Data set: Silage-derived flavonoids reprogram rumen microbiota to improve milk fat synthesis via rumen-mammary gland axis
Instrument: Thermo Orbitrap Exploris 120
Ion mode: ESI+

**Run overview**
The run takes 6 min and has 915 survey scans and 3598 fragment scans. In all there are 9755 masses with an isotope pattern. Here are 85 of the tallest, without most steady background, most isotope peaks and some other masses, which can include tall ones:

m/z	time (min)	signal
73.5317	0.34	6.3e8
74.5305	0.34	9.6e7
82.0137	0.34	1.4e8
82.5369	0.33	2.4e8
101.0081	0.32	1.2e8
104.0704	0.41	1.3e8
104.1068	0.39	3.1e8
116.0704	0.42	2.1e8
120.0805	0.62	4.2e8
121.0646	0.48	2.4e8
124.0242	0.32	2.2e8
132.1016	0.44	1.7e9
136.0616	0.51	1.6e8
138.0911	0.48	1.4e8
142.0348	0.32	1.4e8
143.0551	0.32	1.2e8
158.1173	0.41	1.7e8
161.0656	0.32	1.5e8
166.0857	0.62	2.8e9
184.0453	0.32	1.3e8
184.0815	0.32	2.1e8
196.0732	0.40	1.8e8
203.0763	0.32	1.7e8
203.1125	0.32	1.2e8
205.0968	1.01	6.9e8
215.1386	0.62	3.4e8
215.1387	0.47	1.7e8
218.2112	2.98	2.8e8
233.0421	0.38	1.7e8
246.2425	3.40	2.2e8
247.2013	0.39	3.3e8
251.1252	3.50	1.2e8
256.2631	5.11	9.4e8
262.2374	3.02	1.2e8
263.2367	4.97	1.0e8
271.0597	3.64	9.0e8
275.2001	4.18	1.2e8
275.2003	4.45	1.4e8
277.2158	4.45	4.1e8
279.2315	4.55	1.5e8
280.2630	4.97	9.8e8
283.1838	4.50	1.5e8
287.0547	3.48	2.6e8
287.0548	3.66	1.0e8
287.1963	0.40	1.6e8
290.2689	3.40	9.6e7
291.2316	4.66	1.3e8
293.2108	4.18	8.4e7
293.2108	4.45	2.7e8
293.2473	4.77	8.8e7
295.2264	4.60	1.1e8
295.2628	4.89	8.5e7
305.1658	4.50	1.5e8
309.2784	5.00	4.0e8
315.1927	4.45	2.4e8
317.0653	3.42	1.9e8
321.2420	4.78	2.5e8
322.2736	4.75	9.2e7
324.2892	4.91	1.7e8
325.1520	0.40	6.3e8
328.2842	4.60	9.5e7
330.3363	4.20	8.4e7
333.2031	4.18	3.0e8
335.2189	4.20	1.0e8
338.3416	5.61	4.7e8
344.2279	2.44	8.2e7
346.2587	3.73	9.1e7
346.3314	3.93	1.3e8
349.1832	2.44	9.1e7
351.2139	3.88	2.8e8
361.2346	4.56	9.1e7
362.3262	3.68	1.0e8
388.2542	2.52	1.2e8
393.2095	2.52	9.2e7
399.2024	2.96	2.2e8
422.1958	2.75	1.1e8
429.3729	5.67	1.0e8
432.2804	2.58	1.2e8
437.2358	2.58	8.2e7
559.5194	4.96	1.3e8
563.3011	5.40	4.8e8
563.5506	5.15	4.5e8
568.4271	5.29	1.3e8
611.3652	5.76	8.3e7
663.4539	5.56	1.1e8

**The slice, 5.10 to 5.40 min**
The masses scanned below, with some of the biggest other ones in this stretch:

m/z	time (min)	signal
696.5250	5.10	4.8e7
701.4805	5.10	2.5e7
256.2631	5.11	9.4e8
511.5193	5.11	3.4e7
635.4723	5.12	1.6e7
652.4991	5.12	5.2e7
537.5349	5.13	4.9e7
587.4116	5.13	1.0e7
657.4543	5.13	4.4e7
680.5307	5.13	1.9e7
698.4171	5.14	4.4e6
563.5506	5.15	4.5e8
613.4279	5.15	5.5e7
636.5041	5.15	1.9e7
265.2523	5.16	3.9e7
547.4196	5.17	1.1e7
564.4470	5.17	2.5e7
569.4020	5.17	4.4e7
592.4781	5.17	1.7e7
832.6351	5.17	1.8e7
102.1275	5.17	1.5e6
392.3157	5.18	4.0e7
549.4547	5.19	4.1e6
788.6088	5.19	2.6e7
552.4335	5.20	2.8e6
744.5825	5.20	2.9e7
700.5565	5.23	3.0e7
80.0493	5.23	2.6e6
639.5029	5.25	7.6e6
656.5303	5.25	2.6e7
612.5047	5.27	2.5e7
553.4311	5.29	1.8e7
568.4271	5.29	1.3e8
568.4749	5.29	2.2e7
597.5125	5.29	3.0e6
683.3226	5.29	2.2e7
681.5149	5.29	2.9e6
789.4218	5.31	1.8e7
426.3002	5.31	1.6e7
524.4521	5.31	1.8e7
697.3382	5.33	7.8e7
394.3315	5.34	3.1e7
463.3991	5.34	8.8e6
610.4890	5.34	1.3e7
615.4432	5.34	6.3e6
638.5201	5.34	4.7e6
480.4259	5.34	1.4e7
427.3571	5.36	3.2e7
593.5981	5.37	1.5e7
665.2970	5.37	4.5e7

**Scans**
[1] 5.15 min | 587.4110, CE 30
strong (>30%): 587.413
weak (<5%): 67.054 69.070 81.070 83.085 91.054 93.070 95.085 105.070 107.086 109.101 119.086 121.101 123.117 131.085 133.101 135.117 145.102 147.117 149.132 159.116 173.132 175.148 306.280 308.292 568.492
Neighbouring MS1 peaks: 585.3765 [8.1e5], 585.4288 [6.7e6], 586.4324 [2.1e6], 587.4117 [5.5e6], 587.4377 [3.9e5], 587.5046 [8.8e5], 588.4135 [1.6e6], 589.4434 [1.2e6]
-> Tentative composition C30H60NaO9+. Another ion of the same compound would help confirm this. (p = 0.73).
Peak formulas, by exact mass: 587.413 C30H60NaO9+ precursor | 175.148 C13H19+ | 173.132 C13H17+ | 159.116 C12H15+ | 149.132 C11H17+ | 147.117 C11H15+ | 145.102 C11H13+ | 135.117 C10H15+ | 133.101 C10H13+ | 131.085 C10H11+ | 123.117 C9H15+ | 121.101 C9H13+ | 119.086 C9H11+ | 109.101 C8H13+ | 107.086 C8H11+ | 105.070 C8H9+ | 95.085 C7H11+ | 93.070 C7H9+ | 91.054 C7H7+ | 83.085 C6H11+ | 81.070 C6H9+ | 69.070 C5H9+ | 67.054 C5H7+

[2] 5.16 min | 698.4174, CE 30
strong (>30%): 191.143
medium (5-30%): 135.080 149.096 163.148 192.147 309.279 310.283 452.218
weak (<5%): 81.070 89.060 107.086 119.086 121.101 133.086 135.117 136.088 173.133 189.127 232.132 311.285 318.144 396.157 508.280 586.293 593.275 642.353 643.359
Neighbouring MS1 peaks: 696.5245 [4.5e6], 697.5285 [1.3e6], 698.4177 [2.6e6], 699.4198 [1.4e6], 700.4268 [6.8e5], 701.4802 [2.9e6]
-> Small ions: 163.148 C12H19+, 149.096 C10H13O+, 135.080 C9H11O+. No confident formula. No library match.

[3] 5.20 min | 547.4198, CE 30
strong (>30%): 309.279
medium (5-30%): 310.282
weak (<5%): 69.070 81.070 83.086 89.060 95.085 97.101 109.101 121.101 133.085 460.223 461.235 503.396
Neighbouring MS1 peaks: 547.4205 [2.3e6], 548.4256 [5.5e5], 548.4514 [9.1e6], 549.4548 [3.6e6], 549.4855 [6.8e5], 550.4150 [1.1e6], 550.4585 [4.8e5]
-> [M+H]+ of C30H58O8; a weak lead is CCCCCCCCC=CCCCCCCCC(=O)OCCOCCOCCOCCOCCOCCO or something close to it. (p = 0.53). Class: Fatty Acyls.
Peak formulas, by exact mass: 309.279 C20H37O2+

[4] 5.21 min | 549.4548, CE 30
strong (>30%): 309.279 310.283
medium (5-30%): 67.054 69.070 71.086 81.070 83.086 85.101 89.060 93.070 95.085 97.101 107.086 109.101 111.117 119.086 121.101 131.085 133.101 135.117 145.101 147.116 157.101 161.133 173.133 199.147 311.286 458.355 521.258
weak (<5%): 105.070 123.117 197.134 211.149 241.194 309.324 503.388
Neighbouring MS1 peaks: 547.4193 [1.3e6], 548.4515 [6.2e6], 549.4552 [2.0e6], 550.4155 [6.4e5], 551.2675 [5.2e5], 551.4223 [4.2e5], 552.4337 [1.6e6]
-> Tentative composition C30H62NO7+. The selected precursor is its M+1 isotope peak.

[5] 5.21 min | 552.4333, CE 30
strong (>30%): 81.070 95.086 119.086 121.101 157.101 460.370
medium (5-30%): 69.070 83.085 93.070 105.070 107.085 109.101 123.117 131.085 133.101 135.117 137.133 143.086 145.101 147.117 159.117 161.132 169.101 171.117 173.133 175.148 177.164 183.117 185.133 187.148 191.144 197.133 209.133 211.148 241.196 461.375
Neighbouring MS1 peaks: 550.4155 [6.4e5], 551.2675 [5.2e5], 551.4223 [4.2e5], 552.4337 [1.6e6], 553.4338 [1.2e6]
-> Small ions: 173.133 C13H17+, 171.117 C13H15+, 169.101 C13H13+, 161.132 C12H17+, 159.117 C12H15+, 157.101 C12H13+, 147.117 C11H15+, 145.101 C11H13+, 143.086 C11H11+, 137.133 C10H17+, 135.117 C10H15+, 133.101 C10H13+, 131.085 C10H11+, 123.117 C9H15+, 121.101 C9H13+, 119.086 C9H11+, 109.101 C8H13+, 107.085 C8H11+, 105.070 C8H9+, 95.086 C7H11+, 93.070 C7H9+, 83.085 C6H11+, 81.070 C6H9+, 69.070 C5H9+. No confident formula. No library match.

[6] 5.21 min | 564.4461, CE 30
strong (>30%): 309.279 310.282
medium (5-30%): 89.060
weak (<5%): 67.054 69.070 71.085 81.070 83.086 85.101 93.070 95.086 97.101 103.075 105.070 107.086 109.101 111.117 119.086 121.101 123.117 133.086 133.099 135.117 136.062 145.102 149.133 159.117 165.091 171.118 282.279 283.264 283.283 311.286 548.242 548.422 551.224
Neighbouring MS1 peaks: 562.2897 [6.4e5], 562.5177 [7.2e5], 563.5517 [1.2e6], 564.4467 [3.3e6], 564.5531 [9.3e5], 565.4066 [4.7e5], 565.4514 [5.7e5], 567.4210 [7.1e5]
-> Appears at about the same time as scan 3, and the two masses fit one molecule, C30H58O8, as [M+H]+ there and [M+NH4]+ here. [M+NH4]+ of C30H58O8; a weak lead is CCCCCCCCC=CCCCCCCCC(=O)OCCOCCOCCOCCOCCOCCO or something close to it. (p = 0.65).
Peak formulas, by exact mass: 309.279 C20H37O2+

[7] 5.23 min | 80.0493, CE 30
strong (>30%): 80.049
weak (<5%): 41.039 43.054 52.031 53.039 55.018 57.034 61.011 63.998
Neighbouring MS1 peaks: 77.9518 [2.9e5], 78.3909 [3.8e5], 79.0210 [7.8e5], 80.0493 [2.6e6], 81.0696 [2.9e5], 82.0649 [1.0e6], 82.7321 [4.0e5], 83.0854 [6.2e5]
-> Tentative composition C5H6N+.

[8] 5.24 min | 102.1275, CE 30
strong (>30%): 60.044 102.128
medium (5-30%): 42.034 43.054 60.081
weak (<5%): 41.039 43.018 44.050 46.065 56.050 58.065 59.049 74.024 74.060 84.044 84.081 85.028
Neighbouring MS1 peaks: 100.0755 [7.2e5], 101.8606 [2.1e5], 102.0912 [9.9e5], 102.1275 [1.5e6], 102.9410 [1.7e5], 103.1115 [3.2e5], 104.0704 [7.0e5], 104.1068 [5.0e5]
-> Composition C6H16N+; not identified further. (p = 0.97).
Peak formulas, by exact mass: 102.128 C6H16N+ precursor | 60.081 C3H10N+ | 58.065 C3H8N+ | 43.054 C3H7+ | 41.039 C3H5+

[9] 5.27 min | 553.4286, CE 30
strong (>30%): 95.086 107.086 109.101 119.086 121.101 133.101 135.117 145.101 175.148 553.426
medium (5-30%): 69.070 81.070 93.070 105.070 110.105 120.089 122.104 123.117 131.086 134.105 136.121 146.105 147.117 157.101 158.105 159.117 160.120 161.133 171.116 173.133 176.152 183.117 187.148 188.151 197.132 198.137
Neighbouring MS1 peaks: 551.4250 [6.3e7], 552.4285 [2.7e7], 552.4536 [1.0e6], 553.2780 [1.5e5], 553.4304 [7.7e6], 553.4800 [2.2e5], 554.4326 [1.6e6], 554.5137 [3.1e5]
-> Small ions: 173.133 C13H17+, 171.116 C13H15+, 161.133 C12H17+, 159.117 C12H15+, 157.101 C12H13+, 147.117 C11H15+, 145.101 C11H13+, 135.117 C10H15+, 133.101 C10H13+, 131.086 C10H11+, 123.117 C9H15+, 121.101 C9H13+, 119.086 C9H11+, 109.101 C8H13+, 107.086 C8H11+, 105.070 C8H9+, 95.086 C7H11+, 93.070 C7H9+, 81.070 C6H9+, 69.070 C5H9+. No confident formula. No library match.

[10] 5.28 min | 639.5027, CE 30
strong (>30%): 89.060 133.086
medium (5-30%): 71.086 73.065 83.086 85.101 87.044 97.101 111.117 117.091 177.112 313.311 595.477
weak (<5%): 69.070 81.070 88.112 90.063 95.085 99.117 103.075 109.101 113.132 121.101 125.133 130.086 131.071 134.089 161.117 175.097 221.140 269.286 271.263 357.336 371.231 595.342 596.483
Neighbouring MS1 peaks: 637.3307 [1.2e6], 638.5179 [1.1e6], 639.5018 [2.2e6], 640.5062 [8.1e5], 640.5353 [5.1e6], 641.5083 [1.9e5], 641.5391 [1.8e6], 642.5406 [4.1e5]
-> [M+H]+ of C34H70O10; a weak lead is CCCCCCCCCCCCCCCCOCCOCCOCCOCCOCCOCCOCCOCCOCCO or something close to it. (p = 0.52). Class: Organooxygen compounds.
Peak formulas, by exact mass: 595.477 C32H67O9+ | 313.311 C20H41O2+ | 117.091 C6H13O2+ | 111.117 C8H15+ | 97.101 C7H13+ | 87.044 C4H7O2+ | 85.101 C6H13+ | 83.086 C6H11+ | 73.065 C4H9O+ | 71.086 C5H11+

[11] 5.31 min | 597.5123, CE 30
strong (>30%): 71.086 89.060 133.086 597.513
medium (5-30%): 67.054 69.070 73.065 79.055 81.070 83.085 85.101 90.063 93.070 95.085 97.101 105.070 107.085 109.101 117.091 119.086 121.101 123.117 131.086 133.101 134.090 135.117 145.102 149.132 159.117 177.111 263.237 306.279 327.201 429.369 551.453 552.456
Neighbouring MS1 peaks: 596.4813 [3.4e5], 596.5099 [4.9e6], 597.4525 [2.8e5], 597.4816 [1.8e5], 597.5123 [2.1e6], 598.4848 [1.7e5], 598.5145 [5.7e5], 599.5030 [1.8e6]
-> Neutral losses: C2H7N to 552.456. Small ions: 159.117 C12H15+, 149.132 C11H17+, 145.102 C11H13+, 135.117 C10H15+, 133.101 C10H13+, 133.086 C6H13O3+, 131.086 C10H11+, 123.117 C9H15+, 121.101 C9H13+, 119.086 C9H11+, 117.091 C6H13O2+, 109.101 C8H13+, 107.085 C8H11+, 105.070 C8H9+, 97.101 C7H13+, 95.085 C7H11+, 93.070 C7H9+, 89.060 C4H9O2+, 85.101 C6H13+, 83.085 C6H11+, 81.070 C6H9+, 79.055 C6H7+, 73.065 C4H9O+, 71.086 C5H11+, 69.070 C5H9+, 67.054 C5H7+. No confident formula. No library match.

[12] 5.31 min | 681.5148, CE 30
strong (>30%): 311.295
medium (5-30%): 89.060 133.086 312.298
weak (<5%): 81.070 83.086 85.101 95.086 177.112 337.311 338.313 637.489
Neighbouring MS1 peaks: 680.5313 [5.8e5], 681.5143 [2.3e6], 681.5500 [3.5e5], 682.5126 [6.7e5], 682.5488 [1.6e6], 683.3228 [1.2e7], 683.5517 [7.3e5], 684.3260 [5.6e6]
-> [M+H]+ of C36H72O11; a weak lead is CCCCCCCCCCCCCCCCCC(=O)OCCOCCOCCOCCOCCOCCOCCOCCOCCO or something close to it. (p = 0.68).
Peak formulas, by exact mass: 311.295 C20H39O2+ | 133.086 C6H13O3+ | 89.060 C4H9O2+

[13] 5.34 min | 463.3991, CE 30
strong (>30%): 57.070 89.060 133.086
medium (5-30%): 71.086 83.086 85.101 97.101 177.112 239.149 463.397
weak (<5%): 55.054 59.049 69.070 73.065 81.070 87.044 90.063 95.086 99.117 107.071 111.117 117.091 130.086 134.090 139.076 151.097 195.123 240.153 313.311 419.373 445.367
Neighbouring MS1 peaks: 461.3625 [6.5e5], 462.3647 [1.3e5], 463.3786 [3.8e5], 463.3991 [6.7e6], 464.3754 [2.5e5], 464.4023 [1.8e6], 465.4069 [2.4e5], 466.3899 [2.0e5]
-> [M+H]+ of C26H54O6; a weak lead is 2-[2-[2-[2-(2-hexadecoxyethoxy)ethoxy]ethoxy]ethoxy]ethanol, CCCCCCCCCCCCCCCCOCCOCCOCCOCCOCCO or something close to it. (p = 0.51).
Ranked candidates for C26H54O6 [M+H]+: 2-[2-[2-[2-(2-hexadecoxyethoxy)ethoxy]ethoxy]ethoxy]ethanol, CCCCCCCCCCCCCCCCOCCOCCOCCOCCOCCO: 0.38 | something else: 0.62
Peak formulas, by exact mass: 463.397 C26H55O6+ precursor | 239.149 C10H23O6+ | 97.101 C7H13+ | 85.101 C6H13+ | 83.086 C6H11+ | 73.065 C4H9O+ | 71.086 C5H11+ | 69.070 C5H9+ | 57.070 C4H9+

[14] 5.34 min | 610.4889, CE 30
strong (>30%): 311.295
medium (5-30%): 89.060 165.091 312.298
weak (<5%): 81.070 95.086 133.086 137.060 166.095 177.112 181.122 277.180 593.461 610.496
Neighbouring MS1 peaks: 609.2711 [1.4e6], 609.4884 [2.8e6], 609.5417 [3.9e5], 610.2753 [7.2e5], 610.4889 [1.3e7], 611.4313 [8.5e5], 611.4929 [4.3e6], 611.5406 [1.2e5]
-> [M+NH4]+ of C32H64O9; a weak lead is CCCCCCCCCCCCCCCCCC(=O)OCCOCCOCCOCCOCCOCCOCCO or something close to it. (p = 0.53).
Peak formulas, by exact mass: 610.496 C32H68NO9+ precursor | 311.295 C20H39O2+ | 165.091 C10H13O2+

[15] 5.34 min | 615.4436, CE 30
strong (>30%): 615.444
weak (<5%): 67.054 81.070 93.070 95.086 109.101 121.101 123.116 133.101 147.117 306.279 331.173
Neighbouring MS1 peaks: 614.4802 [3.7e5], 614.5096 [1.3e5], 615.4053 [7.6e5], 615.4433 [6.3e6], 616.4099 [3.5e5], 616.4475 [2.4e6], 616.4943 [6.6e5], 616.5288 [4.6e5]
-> Comes out with scan 14, and the two masses fit one molecule, C32H64O9, as [M+NH4]+ there and [M+Na]+ here. So this ion is probably C32H64NaO9+.
Peak formulas, by exact mass: 615.444 C32H64NaO9+ precursor | 331.173 C14H28NaO7+ | 147.117 C11H15+ | 133.101 C10H13+ | 123.116 C9H15+ | 121.101 C9H13+ | 109.101 C8H13+ | 95.086 C7H11+ | 93.070 C7H9+ | 81.070 C6H9+ | 67.054 C5H7+

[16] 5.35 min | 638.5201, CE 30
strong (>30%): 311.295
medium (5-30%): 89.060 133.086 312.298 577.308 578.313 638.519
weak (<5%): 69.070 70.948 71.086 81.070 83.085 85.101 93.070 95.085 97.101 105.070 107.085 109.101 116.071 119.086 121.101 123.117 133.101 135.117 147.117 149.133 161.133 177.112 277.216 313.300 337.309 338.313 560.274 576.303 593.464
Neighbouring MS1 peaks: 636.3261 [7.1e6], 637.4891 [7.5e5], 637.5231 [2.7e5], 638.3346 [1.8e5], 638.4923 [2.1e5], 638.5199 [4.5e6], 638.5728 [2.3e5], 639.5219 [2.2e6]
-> Likely CCCCCCCCCCCCCCCCCC(=O)OCCOCCOCCOCCOCCOCCOCCOCC or a close isomer (C34H68O9, [M+NH4]+). (p = 0.72).
Peak formulas, by exact mass: 638.519 C34H72NO9+ precursor | 593.464 C32H65O9+ | 311.295 C20H39O2+

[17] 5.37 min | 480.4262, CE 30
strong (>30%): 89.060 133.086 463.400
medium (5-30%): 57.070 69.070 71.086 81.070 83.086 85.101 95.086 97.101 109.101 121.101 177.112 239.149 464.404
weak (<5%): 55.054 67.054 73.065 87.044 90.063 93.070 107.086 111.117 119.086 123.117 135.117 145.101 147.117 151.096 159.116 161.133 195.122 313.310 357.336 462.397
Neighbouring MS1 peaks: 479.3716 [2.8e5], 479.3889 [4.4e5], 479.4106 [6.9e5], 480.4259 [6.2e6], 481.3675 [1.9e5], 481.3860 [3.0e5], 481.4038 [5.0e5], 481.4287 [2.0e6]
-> Elutes with scan 13, and together they fit one molecule, C26H54O6, as [M+H]+ there and [M+NH4]+ here. The ion is then C26H58NO6+.
Ranked candidates for C26H54O6 [M+NH4]+: 2-[2-[2-[2-(2-hexadecoxyethoxy)ethoxy]ethoxy]ethoxy]ethanol, CCCCCCCCCCCCCCCCOCCOCCOCCOCCOCCO: 0.48 | something else: 0.52
Peak formulas, by exact mass: 463.400 C26H55O6+ | 239.149 C10H23O6+ | 151.096 C6H15O4+ | 121.101 C9H13+ | 109.101 C8H13+ | 107.086 C8H11+ | 97.101 C7H13+ | 95.086 C7H11+ | 85.101 C6H13+ | 83.086 C6H11+ | 81.070 C6H9+ | 71.086 C5H11+ | 69.070 C5H9+ | 57.070 C4H9+

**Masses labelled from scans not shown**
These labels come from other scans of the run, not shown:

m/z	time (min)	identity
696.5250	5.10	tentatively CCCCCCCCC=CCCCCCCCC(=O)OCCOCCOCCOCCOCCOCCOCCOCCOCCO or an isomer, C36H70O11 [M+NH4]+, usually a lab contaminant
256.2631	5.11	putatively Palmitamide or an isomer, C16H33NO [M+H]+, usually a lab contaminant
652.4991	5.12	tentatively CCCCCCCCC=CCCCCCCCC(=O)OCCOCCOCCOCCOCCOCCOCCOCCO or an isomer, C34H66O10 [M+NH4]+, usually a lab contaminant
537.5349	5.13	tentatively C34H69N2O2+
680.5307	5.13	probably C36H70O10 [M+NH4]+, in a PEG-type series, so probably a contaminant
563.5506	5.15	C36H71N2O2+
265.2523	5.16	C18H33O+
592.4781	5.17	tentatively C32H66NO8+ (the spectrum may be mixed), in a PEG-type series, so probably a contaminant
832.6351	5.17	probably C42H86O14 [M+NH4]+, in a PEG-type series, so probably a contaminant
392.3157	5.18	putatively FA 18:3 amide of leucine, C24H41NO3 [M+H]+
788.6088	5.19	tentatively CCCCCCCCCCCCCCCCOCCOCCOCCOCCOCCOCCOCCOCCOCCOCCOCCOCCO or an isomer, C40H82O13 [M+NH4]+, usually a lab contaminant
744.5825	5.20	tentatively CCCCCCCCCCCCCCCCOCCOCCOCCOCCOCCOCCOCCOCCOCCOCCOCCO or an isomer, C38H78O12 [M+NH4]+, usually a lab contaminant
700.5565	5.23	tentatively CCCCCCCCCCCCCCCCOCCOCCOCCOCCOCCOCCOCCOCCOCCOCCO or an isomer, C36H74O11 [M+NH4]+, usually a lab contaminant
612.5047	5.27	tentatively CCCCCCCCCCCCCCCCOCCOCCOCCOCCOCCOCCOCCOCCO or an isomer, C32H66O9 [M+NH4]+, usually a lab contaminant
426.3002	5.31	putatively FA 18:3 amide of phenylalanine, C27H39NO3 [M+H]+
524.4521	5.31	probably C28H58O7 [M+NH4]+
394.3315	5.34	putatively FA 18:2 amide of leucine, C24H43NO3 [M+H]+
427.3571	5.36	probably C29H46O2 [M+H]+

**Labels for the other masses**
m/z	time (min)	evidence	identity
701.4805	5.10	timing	probably [M+Na]+ of the molecule that gives 696.5250 (C36H70O11), usually a lab contaminant
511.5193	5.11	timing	probably [2M+H]+ of the molecule that gives 256.2631 (putatively Palmitamide or an isomer), usually a lab contaminant
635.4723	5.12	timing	probably [M+H]+ of the molecule that gives 652.4991 (C34H66O10), usually a lab contaminant
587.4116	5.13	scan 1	tentatively C30H60NaO9+, in a PEG-type series, so probably a contaminant
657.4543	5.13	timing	probably [M+Na]+ of the molecule that gives 652.4991 (C34H66O10), usually a lab contaminant
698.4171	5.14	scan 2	unlabelled
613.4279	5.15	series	likely a PEG-type polymer or detergent, in a series 44.026 Da apart in neutral mass
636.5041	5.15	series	likely a PEG-type polymer or detergent, in a series 44.026 Da apart in neutral mass
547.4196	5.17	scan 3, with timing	probably [M+H]+ of the molecule that gives 564.4470 (tentatively CCCCCCCCC=CCCCCCCCC(=O)OCCOCCOCCOCCOCCOCCO or an isomer), usually a lab contaminant
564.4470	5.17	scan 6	tentatively CCCCCCCCC=CCCCCCCCC(=O)OCCOCCOCCOCCOCCOCCO or an isomer, C30H58O8 [M+NH4]+, usually a lab contaminant
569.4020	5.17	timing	probably [M+Na]+ of the molecule that gives 564.4470 (tentatively CCCCCCCCC=CCCCCCCCC(=O)OCCOCCOCCOCCOCCOCCO or an isomer), usually a lab contaminant
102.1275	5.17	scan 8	C6H16N+
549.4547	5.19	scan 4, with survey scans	probably an isotope peak of 548.4515
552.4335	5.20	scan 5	unlabelled
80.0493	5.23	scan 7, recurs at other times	tentatively C5H6N+ (perhaps background, or a peak's tail)
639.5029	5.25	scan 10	tentatively CCCCCCCCCCCCCCCCOCCOCCOCCOCCOCCOCCOCCOCCOCCO or an isomer, C34H70O10 [M+H]+, usually a lab contaminant
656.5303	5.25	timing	probably [M+NH4]+ of the molecule that gives 639.5029 (tentatively CCCCCCCCCCCCCCCCOCCOCCOCCOCCOCCOCCOCCOCCOCCO or an isomer), usually a lab contaminant
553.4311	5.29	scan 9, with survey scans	probably an isotope peak of 551.4245
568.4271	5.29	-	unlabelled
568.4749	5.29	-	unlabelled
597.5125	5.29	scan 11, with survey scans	probably an isotope peak of 596.5095
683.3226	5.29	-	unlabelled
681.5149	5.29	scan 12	tentatively CCCCCCCCCCCCCCCCCC(=O)OCCOCCOCCOCCOCCOCCOCCOCCOCCO or an isomer, C36H72O11 [M+H]+, usually a lab contaminant
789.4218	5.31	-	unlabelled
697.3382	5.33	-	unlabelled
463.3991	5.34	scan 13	tentatively 2-[2-[2-[2-(2-hexadecoxyethoxy)ethoxy]ethoxy]ethoxy]ethanol or an isomer, C26H54O6 [M+H]+, usually a lab contaminant
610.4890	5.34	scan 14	tentatively CCCCCCCCCCCCCCCCCC(=O)OCCOCCOCCOCCOCCOCCOCCO or an isomer, C32H64O9 [M+NH4]+, usually a lab contaminant
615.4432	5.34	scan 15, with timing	probably [M+Na]+ of the molecule that gives 610.4890 (tentatively CCCCCCCCCCCCCCCCCC(=O)OCCOCCOCCOCCOCCOCCOCCO or an isomer), usually a lab contaminant
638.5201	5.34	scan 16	likely CCCCCCCCCCCCCCCCCC(=O)OCCOCCOCCOCCOCCOCCOCCOCC or an isomer, C34H68O9 [M+NH4]+, usually a lab contaminant
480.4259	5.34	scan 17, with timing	probably [M+NH4]+ of the molecule that gives 463.3991 (C26H54O6), usually a lab contaminant
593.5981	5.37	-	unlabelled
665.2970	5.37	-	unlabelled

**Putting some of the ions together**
- At 5.10 min, 2 masses probably come from one molecule, tentatively CCCCCCCCC=CCCCCCCCC(=O)OCCOCCOCCOCCOCCOCCOCCOCCOCCO or an isomer (C36H70O11), usually a lab contaminant: 696.5250 [M+NH4]+ and 701.4805 [M+Na]+.
- At 5.11 min, 2 masses probably come from one molecule, putatively Palmitamide or an isomer (C16H33NO), usually a lab contaminant: 256.2631 [M+H]+ and 511.5193 [2M+H]+.
- At 5.12 min, 3 masses probably come from one molecule, tentatively CCCCCCCCC=CCCCCCCCC(=O)OCCOCCOCCOCCOCCOCCOCCOCCO or an isomer (C34H66O10), usually a lab contaminant: 652.4991 [M+NH4]+, 635.4723 [M+H]+ and 657.4543 [M+Na]+.
- At 5.17 min, 3 masses probably come from one molecule, tentatively CCCCCCCCC=CCCCCCCCC(=O)OCCOCCOCCOCCOCCOCCO or an isomer (C30H58O8), usually a lab contaminant: 564.4470 [M+NH4]+, 547.4196 [M+H]+ and 569.4020 [M+Na]+.
- At 5.25 min, 2 masses probably come from one molecule, tentatively CCCCCCCCCCCCCCCCOCCOCCOCCOCCOCCOCCOCCOCCOCCO or an isomer (C34H70O10), usually a lab contaminant: 639.5029 [M+H]+ and 656.5303 [M+NH4]+.
- At 5.34 min, 2 masses probably come from one molecule, tentatively CCCCCCCCCCCCCCCCCC(=O)OCCOCCOCCOCCOCCOCCOCCO or an isomer (C32H64O9), usually a lab contaminant: 610.4890 [M+NH4]+ and 615.4432 [M+Na]+.
- At 5.34 min, 2 masses probably come from one molecule, tentatively 2-[2-[2-[2-(2-hexadecoxyethoxy)ethoxy]ethoxy]ethoxy]ethanol or an isomer (C26H54O6), usually a lab contaminant: 463.3991 [M+H]+ and 480.4259 [M+NH4]+.